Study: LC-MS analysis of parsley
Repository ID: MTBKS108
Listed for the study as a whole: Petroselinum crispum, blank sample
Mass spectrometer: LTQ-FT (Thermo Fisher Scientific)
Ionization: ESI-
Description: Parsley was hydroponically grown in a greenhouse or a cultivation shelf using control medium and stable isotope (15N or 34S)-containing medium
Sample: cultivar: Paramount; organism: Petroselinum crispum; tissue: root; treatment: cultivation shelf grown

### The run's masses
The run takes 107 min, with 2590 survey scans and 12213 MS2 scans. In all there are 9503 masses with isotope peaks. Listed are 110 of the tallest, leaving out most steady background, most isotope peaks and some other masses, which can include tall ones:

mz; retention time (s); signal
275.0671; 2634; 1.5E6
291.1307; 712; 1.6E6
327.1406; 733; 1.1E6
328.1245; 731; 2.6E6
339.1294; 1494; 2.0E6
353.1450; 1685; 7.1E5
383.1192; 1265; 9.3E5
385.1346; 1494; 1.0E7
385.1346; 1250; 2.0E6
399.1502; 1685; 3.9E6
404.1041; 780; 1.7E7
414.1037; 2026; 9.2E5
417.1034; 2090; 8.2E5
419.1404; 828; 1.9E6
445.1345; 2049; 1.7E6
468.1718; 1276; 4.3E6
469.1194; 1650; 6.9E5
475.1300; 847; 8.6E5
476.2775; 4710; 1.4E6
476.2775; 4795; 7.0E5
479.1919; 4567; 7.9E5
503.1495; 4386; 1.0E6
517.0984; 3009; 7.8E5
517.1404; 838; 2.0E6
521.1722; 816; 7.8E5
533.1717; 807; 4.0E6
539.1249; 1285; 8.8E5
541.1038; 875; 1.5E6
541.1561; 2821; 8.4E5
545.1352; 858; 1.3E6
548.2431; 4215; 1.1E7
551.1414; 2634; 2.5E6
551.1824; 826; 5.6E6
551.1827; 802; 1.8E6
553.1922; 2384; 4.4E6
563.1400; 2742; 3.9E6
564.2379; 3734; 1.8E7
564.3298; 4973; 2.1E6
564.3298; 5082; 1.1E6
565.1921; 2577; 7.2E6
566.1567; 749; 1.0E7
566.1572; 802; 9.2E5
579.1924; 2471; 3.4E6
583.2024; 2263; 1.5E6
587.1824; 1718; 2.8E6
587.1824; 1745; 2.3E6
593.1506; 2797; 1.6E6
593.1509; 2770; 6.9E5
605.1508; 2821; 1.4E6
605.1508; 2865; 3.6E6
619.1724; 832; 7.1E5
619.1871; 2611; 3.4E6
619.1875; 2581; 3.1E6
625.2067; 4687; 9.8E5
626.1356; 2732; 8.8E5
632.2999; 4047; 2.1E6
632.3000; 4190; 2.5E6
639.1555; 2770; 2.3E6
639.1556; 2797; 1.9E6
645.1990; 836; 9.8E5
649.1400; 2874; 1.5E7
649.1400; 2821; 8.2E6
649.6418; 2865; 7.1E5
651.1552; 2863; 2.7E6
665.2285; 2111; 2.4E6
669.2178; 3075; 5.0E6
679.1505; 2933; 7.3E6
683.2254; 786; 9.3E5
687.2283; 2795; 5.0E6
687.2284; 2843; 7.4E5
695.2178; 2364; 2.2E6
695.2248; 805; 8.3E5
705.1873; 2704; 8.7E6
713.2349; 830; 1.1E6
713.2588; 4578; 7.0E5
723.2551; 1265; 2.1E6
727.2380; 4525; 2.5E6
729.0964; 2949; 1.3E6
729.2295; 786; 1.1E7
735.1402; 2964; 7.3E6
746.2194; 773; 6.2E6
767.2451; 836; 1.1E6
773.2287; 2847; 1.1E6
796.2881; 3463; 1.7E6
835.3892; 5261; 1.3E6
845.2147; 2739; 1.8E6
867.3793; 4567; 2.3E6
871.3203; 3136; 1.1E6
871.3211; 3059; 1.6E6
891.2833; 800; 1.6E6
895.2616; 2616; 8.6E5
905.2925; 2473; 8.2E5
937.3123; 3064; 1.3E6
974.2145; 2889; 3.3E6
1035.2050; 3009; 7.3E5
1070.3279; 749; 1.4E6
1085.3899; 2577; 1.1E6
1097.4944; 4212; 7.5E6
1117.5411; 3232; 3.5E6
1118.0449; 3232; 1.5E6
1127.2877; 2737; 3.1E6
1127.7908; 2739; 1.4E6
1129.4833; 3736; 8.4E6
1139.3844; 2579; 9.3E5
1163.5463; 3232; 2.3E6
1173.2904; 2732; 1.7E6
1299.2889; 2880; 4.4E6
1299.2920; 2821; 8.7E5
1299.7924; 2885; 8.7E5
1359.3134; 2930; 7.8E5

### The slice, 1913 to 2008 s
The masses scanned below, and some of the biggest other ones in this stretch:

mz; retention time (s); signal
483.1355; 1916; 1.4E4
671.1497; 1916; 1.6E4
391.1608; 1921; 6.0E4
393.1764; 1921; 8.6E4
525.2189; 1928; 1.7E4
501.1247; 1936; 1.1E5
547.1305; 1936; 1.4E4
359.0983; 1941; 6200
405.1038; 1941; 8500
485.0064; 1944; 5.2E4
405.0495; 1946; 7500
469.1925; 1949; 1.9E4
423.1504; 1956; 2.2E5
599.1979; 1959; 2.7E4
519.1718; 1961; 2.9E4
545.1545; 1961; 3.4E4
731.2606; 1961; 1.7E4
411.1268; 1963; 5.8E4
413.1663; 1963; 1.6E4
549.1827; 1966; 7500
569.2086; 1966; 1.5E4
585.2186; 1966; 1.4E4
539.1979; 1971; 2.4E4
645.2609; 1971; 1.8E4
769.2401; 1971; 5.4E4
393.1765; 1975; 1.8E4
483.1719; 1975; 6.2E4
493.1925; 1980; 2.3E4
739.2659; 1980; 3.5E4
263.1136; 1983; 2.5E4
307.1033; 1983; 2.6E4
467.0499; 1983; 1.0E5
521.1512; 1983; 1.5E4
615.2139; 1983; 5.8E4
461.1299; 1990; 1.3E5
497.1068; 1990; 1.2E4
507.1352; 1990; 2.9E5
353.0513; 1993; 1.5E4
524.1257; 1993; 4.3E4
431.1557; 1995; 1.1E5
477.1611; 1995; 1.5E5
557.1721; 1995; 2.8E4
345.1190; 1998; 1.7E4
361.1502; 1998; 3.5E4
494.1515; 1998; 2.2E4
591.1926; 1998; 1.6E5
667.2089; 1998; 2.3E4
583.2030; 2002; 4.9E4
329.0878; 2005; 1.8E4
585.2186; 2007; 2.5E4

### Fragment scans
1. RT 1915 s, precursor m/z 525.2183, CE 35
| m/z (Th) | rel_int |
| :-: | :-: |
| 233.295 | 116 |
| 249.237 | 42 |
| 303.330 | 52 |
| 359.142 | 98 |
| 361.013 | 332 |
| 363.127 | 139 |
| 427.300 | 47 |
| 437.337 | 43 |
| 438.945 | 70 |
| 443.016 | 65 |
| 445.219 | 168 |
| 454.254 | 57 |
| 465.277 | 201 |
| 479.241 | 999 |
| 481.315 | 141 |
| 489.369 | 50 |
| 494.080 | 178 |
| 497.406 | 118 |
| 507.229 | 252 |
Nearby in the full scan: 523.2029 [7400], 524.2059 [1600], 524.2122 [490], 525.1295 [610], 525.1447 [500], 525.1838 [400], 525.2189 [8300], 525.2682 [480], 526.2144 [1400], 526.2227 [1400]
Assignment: Tentative composition C22H37O14-. This scan alone may not settle the call. Some main peaks are unassigned, so the spectrum may be mixed.

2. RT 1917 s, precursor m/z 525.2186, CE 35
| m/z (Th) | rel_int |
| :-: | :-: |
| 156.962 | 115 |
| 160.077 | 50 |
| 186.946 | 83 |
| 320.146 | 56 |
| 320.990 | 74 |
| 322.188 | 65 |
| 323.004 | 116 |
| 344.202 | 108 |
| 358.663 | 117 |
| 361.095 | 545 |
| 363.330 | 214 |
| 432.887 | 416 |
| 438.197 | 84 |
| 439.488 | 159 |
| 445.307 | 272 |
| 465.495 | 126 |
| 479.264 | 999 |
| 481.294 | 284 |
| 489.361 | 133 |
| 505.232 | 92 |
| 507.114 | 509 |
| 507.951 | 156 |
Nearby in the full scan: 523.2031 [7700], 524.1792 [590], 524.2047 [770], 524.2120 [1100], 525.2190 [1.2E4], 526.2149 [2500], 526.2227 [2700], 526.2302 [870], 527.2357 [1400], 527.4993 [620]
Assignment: Tentative composition C22H37O14-. This scan alone may not settle the call. Some main peaks are unassigned, so the spectrum may be mixed.

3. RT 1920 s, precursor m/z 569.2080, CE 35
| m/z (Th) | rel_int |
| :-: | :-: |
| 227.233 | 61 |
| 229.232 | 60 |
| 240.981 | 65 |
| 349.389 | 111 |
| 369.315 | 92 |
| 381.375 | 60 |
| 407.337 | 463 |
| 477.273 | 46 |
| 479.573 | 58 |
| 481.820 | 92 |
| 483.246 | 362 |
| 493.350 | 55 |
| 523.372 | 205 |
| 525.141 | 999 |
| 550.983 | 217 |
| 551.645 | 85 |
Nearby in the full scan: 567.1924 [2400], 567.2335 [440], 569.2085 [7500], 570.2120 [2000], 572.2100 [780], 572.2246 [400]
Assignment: Tentative composition C23H37O16-. Some main peaks are unassigned, so the spectrum may be mixed.

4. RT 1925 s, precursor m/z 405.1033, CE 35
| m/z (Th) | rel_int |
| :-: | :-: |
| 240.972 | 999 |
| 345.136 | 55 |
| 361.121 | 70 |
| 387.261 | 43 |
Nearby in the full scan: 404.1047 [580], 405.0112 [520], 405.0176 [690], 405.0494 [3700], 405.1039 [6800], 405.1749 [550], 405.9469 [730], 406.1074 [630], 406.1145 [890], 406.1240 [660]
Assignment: Ranked ion formulas (unconfirmed): C12H27N2O7P2S-, score 0.15. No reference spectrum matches.

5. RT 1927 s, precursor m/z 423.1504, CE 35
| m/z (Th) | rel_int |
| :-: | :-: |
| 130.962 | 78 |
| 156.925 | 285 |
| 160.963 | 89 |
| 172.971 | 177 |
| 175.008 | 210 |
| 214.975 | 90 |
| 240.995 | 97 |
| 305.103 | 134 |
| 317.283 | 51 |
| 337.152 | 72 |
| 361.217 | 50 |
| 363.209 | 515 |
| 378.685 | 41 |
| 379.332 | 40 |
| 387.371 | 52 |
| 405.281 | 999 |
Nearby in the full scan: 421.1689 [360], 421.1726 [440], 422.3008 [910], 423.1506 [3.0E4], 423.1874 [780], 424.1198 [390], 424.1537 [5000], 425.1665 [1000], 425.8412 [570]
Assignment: The ion is C17H27O12-. This scan alone may not settle the call. Some main peaks are unassigned, so the spectrum may be mixed.

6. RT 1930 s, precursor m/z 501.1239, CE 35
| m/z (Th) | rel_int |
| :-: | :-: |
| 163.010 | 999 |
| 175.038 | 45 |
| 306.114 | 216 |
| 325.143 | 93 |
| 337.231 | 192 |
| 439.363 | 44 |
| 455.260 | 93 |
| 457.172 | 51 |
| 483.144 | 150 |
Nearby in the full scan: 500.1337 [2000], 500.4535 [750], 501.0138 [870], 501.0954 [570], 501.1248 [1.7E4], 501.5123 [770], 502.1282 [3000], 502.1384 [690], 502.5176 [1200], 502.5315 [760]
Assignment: The ion is C21H25O14-. This scan alone may not settle the call.

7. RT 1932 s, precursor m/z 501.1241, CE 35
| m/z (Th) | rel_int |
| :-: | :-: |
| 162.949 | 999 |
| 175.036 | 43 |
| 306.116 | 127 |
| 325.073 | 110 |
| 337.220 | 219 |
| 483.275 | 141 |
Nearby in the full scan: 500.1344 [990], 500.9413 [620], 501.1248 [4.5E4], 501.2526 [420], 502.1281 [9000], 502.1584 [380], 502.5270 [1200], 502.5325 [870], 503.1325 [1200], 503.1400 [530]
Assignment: The ion is C21H25O14-. This scan alone may not settle the call. Some main peaks are unassigned, so the spectrum may be mixed.

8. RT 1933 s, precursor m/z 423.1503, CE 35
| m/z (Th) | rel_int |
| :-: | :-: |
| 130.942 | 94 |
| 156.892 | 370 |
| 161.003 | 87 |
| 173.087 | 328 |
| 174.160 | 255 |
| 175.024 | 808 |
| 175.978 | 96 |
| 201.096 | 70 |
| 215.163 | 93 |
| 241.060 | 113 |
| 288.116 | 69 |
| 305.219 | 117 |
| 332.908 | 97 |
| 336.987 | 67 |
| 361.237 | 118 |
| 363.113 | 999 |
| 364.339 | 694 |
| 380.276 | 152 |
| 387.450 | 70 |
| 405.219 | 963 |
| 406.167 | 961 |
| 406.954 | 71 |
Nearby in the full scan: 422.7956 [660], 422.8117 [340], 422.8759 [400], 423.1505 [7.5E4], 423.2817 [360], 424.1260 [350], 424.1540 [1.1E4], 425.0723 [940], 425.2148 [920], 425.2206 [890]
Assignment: Tentative composition C17H27O12-. Some main peaks are unassigned, so the spectrum may be mixed.

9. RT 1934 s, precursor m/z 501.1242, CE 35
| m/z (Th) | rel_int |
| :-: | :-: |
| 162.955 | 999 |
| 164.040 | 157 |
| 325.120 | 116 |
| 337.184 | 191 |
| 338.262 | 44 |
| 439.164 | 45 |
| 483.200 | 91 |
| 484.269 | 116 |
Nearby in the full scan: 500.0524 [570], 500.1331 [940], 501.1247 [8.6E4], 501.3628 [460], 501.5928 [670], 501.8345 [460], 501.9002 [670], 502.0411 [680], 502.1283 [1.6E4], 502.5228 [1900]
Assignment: The ion is C21H25O14-. This scan alone may not settle the call. Some main peaks are unassigned, so the spectrum may be mixed.

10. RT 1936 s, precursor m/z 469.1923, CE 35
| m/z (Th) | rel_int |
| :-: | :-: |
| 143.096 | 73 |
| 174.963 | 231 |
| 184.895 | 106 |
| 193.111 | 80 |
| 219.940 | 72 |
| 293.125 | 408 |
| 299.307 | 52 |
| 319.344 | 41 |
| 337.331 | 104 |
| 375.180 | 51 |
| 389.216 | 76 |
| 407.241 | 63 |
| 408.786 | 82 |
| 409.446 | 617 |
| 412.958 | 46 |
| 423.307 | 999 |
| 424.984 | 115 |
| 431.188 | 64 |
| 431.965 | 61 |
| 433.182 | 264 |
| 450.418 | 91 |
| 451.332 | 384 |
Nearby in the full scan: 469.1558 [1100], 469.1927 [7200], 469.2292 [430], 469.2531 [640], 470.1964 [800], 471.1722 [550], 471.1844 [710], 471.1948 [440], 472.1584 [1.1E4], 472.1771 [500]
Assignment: Tentative composition C19H33O13-. Some main peaks are unassigned, so the spectrum may be mixed.

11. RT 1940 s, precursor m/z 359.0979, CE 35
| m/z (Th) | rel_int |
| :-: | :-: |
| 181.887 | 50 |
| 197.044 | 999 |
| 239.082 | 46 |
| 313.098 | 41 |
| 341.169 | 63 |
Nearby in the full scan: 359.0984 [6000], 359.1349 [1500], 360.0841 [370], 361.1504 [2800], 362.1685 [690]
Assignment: The ion is C15H19O10-. This scan alone may not settle the call. Some main peaks are unassigned, so the spectrum may be mixed.

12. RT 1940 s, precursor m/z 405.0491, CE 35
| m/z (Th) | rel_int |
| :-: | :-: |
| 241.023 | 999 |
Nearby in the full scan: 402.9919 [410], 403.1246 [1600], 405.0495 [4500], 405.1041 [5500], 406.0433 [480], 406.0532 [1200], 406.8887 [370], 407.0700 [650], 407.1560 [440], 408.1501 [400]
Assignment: Ranked ion formulas (unconfirmed): C23H18BrO2-, score 0.37. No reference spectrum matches. The spectrum may be mixed.

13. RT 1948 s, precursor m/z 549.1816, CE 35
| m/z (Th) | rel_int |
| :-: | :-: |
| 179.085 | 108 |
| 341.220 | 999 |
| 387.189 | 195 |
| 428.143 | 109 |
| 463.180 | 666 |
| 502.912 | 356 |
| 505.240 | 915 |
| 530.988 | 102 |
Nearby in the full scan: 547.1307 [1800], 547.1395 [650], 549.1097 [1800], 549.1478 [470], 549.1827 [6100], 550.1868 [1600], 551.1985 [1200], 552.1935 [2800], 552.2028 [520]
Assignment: Tentative composition C23H33O15-. Some main peaks are unassigned, so the spectrum may be mixed.

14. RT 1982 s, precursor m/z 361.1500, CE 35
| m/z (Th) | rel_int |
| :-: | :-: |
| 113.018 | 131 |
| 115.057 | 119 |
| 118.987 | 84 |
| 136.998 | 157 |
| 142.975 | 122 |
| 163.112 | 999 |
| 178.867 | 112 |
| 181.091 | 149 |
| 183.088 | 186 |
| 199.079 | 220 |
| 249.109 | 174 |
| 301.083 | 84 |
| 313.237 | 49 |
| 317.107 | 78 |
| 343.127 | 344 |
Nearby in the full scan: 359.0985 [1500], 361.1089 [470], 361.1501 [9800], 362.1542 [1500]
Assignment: Tentative composition C16H25O9-. Some main peaks are unassigned, so the spectrum may be mixed.

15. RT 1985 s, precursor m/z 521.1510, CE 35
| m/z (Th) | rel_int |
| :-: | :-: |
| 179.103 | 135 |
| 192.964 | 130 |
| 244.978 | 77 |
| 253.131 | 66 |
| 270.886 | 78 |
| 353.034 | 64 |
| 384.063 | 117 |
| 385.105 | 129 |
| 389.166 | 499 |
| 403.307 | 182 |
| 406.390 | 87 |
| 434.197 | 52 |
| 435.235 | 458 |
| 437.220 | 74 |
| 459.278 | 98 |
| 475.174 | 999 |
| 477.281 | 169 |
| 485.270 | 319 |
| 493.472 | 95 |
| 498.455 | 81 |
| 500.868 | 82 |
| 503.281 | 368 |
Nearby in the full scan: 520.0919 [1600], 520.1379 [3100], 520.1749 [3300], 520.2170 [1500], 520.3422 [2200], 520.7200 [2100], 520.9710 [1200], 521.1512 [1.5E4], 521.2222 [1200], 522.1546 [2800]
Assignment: Tentative composition C21H29O15-. Another ion of the same compound would help confirm this. Some main peaks are unassigned, so the spectrum may be mixed.

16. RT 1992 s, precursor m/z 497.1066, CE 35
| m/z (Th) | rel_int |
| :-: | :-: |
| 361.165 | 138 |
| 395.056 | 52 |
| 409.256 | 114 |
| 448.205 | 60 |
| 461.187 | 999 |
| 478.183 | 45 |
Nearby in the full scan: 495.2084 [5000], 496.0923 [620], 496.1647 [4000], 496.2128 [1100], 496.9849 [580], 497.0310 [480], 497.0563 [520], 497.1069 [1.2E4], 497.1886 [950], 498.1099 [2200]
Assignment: Tentative composition C19H26ClO13-. Another ion of the same compound would help confirm this. Some main peaks are unassigned, so the spectrum may be mixed.

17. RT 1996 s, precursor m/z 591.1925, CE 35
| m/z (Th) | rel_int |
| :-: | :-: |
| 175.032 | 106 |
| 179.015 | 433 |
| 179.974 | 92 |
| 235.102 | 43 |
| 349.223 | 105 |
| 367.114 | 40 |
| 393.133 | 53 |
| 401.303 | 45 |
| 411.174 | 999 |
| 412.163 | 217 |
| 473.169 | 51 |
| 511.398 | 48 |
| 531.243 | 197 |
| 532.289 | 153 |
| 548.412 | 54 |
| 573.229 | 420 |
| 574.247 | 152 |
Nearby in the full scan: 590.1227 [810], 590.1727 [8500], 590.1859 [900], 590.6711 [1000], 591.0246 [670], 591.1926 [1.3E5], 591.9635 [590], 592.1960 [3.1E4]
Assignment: The ion is C25H35O16-. This scan alone may not settle the call.

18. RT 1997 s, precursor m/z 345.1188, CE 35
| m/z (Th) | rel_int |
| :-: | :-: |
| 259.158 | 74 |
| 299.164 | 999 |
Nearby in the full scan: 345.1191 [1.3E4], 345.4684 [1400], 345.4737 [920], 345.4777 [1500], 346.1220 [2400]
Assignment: The ion is C15H21O9-. This scan alone may not settle the call. Some main peaks are unassigned, so the spectrum may be mixed.

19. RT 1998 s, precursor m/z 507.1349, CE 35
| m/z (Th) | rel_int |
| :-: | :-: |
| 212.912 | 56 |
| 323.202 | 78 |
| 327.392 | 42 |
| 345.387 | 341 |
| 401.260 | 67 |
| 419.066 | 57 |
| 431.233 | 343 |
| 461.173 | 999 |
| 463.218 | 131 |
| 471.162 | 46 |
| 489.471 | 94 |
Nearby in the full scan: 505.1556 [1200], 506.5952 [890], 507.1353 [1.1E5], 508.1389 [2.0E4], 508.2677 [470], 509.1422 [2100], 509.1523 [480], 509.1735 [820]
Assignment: Appears at about the same time as scan 16, and together they fit one molecule, C19H26O13, as [M+Cl]- there and [M+HCOO]- here. The ion is then C20H27O15-.

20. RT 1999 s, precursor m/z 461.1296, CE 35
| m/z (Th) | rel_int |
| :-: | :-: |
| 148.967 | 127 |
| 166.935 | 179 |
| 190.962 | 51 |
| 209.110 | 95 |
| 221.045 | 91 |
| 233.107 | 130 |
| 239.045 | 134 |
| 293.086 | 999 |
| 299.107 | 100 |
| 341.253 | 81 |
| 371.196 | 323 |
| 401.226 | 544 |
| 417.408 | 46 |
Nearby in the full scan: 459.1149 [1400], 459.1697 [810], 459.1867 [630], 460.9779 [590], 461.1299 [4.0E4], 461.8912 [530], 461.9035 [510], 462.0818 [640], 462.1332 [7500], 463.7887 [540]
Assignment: Elutes with scan 16, and the two masses fit one molecule, C19H26O13, as [M+Cl]- there and [M-H]- here. The ion is then C19H25O13-.

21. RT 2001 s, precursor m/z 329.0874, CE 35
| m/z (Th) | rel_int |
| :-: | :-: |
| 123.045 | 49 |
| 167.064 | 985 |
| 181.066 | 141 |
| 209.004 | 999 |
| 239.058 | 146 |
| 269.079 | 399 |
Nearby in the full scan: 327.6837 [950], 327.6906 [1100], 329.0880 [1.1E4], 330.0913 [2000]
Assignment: Ranked ion formulas (unconfirmed): C13H12F3N4O3-, score 0.12. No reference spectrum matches.

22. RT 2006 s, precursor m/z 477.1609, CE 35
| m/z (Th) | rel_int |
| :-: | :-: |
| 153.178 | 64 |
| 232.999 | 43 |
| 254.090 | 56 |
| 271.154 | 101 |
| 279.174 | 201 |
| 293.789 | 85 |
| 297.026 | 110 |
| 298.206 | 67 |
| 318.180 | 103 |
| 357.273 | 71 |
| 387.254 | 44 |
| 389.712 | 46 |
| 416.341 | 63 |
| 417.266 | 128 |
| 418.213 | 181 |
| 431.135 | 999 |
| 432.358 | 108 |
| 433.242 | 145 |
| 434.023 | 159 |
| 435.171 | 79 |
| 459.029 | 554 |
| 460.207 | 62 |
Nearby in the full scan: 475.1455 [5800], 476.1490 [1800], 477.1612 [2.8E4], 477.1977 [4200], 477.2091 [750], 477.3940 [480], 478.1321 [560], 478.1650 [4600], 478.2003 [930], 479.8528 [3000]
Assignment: Tentative composition C20H29O13-. Another ion of the same compound would help confirm this. Some main peaks are unassigned, so the spectrum may be mixed.

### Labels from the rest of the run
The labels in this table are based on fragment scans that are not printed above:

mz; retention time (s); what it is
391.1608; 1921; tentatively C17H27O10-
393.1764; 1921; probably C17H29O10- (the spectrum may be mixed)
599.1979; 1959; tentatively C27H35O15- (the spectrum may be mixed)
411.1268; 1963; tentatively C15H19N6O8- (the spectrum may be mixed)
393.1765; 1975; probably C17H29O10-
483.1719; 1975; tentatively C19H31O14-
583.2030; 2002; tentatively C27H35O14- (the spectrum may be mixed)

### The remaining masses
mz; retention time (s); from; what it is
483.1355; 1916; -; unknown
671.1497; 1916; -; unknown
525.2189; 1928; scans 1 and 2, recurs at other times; tentatively C22H37O14- (the spectrum may be mixed) (perhaps background, or a peak's tail)
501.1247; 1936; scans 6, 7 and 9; probably C21H25O14-
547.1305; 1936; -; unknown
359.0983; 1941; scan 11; probably C15H19O10- (the spectrum may be mixed)
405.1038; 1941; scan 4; unknown
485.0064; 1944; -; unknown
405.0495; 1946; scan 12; unknown
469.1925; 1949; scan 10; tentatively C19H33O13- (the spectrum may be mixed)
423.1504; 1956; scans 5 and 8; probably C17H27O12- (the spectrum may be mixed)
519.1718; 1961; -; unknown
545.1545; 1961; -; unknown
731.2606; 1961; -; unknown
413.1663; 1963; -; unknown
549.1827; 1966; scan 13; tentatively C23H33O15- (the spectrum may be mixed)
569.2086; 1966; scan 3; tentatively C23H37O16- (the spectrum may be mixed)
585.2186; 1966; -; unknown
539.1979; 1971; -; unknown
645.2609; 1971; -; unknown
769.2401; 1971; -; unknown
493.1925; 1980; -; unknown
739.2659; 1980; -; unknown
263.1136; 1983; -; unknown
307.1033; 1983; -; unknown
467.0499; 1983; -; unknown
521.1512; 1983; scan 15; tentatively C21H29O15- (the spectrum may be mixed)
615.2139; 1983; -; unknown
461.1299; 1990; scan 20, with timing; probably [M-H]- of the molecule that gives 507.1352 (tentatively C19H26O13)
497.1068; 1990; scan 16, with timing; probably [M+Cl]- of the molecule that gives 507.1352 (tentatively C19H26O13)
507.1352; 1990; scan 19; tentatively C20H27O15- (the spectrum may be mixed), which with 461.1299, 497.1068 and 524.1257 fits [M+HCOO]- of C19H26O13
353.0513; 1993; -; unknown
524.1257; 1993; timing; probably [M+NO3]- of the molecule that gives 507.1352 (tentatively C19H26O13)
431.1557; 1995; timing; probably [M-H]- of the molecule that gives 477.1611 (tentatively C19H28O11)
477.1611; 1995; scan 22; tentatively C20H29O13- (the spectrum may be mixed), which with 431.1557 and 494.1515 fits [M+HCOO]- of C19H28O11
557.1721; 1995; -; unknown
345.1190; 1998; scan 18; probably C15H21O9- (the spectrum may be mixed)
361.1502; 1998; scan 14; tentatively C16H25O9- (the spectrum may be mixed)
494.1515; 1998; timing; probably [M+NO3]- of the molecule that gives 477.1611 (tentatively C19H28O11)
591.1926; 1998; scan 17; probably C25H35O16-
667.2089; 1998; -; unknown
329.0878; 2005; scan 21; unknown
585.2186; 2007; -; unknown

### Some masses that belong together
- At 1990 s, 4 masses probably come from one molecule, C19H26O13: 507.1352 [M+HCOO]-, 461.1299 [M-H]-, 497.1068 [M+Cl]- and 524.1257 [M+NO3]-.
- At 1995 s, 3 masses probably come from one molecule, C19H28O11: 477.1611 [M+HCOO]-, 431.1557 [M-H]- and 494.1515 [M+NO3]-.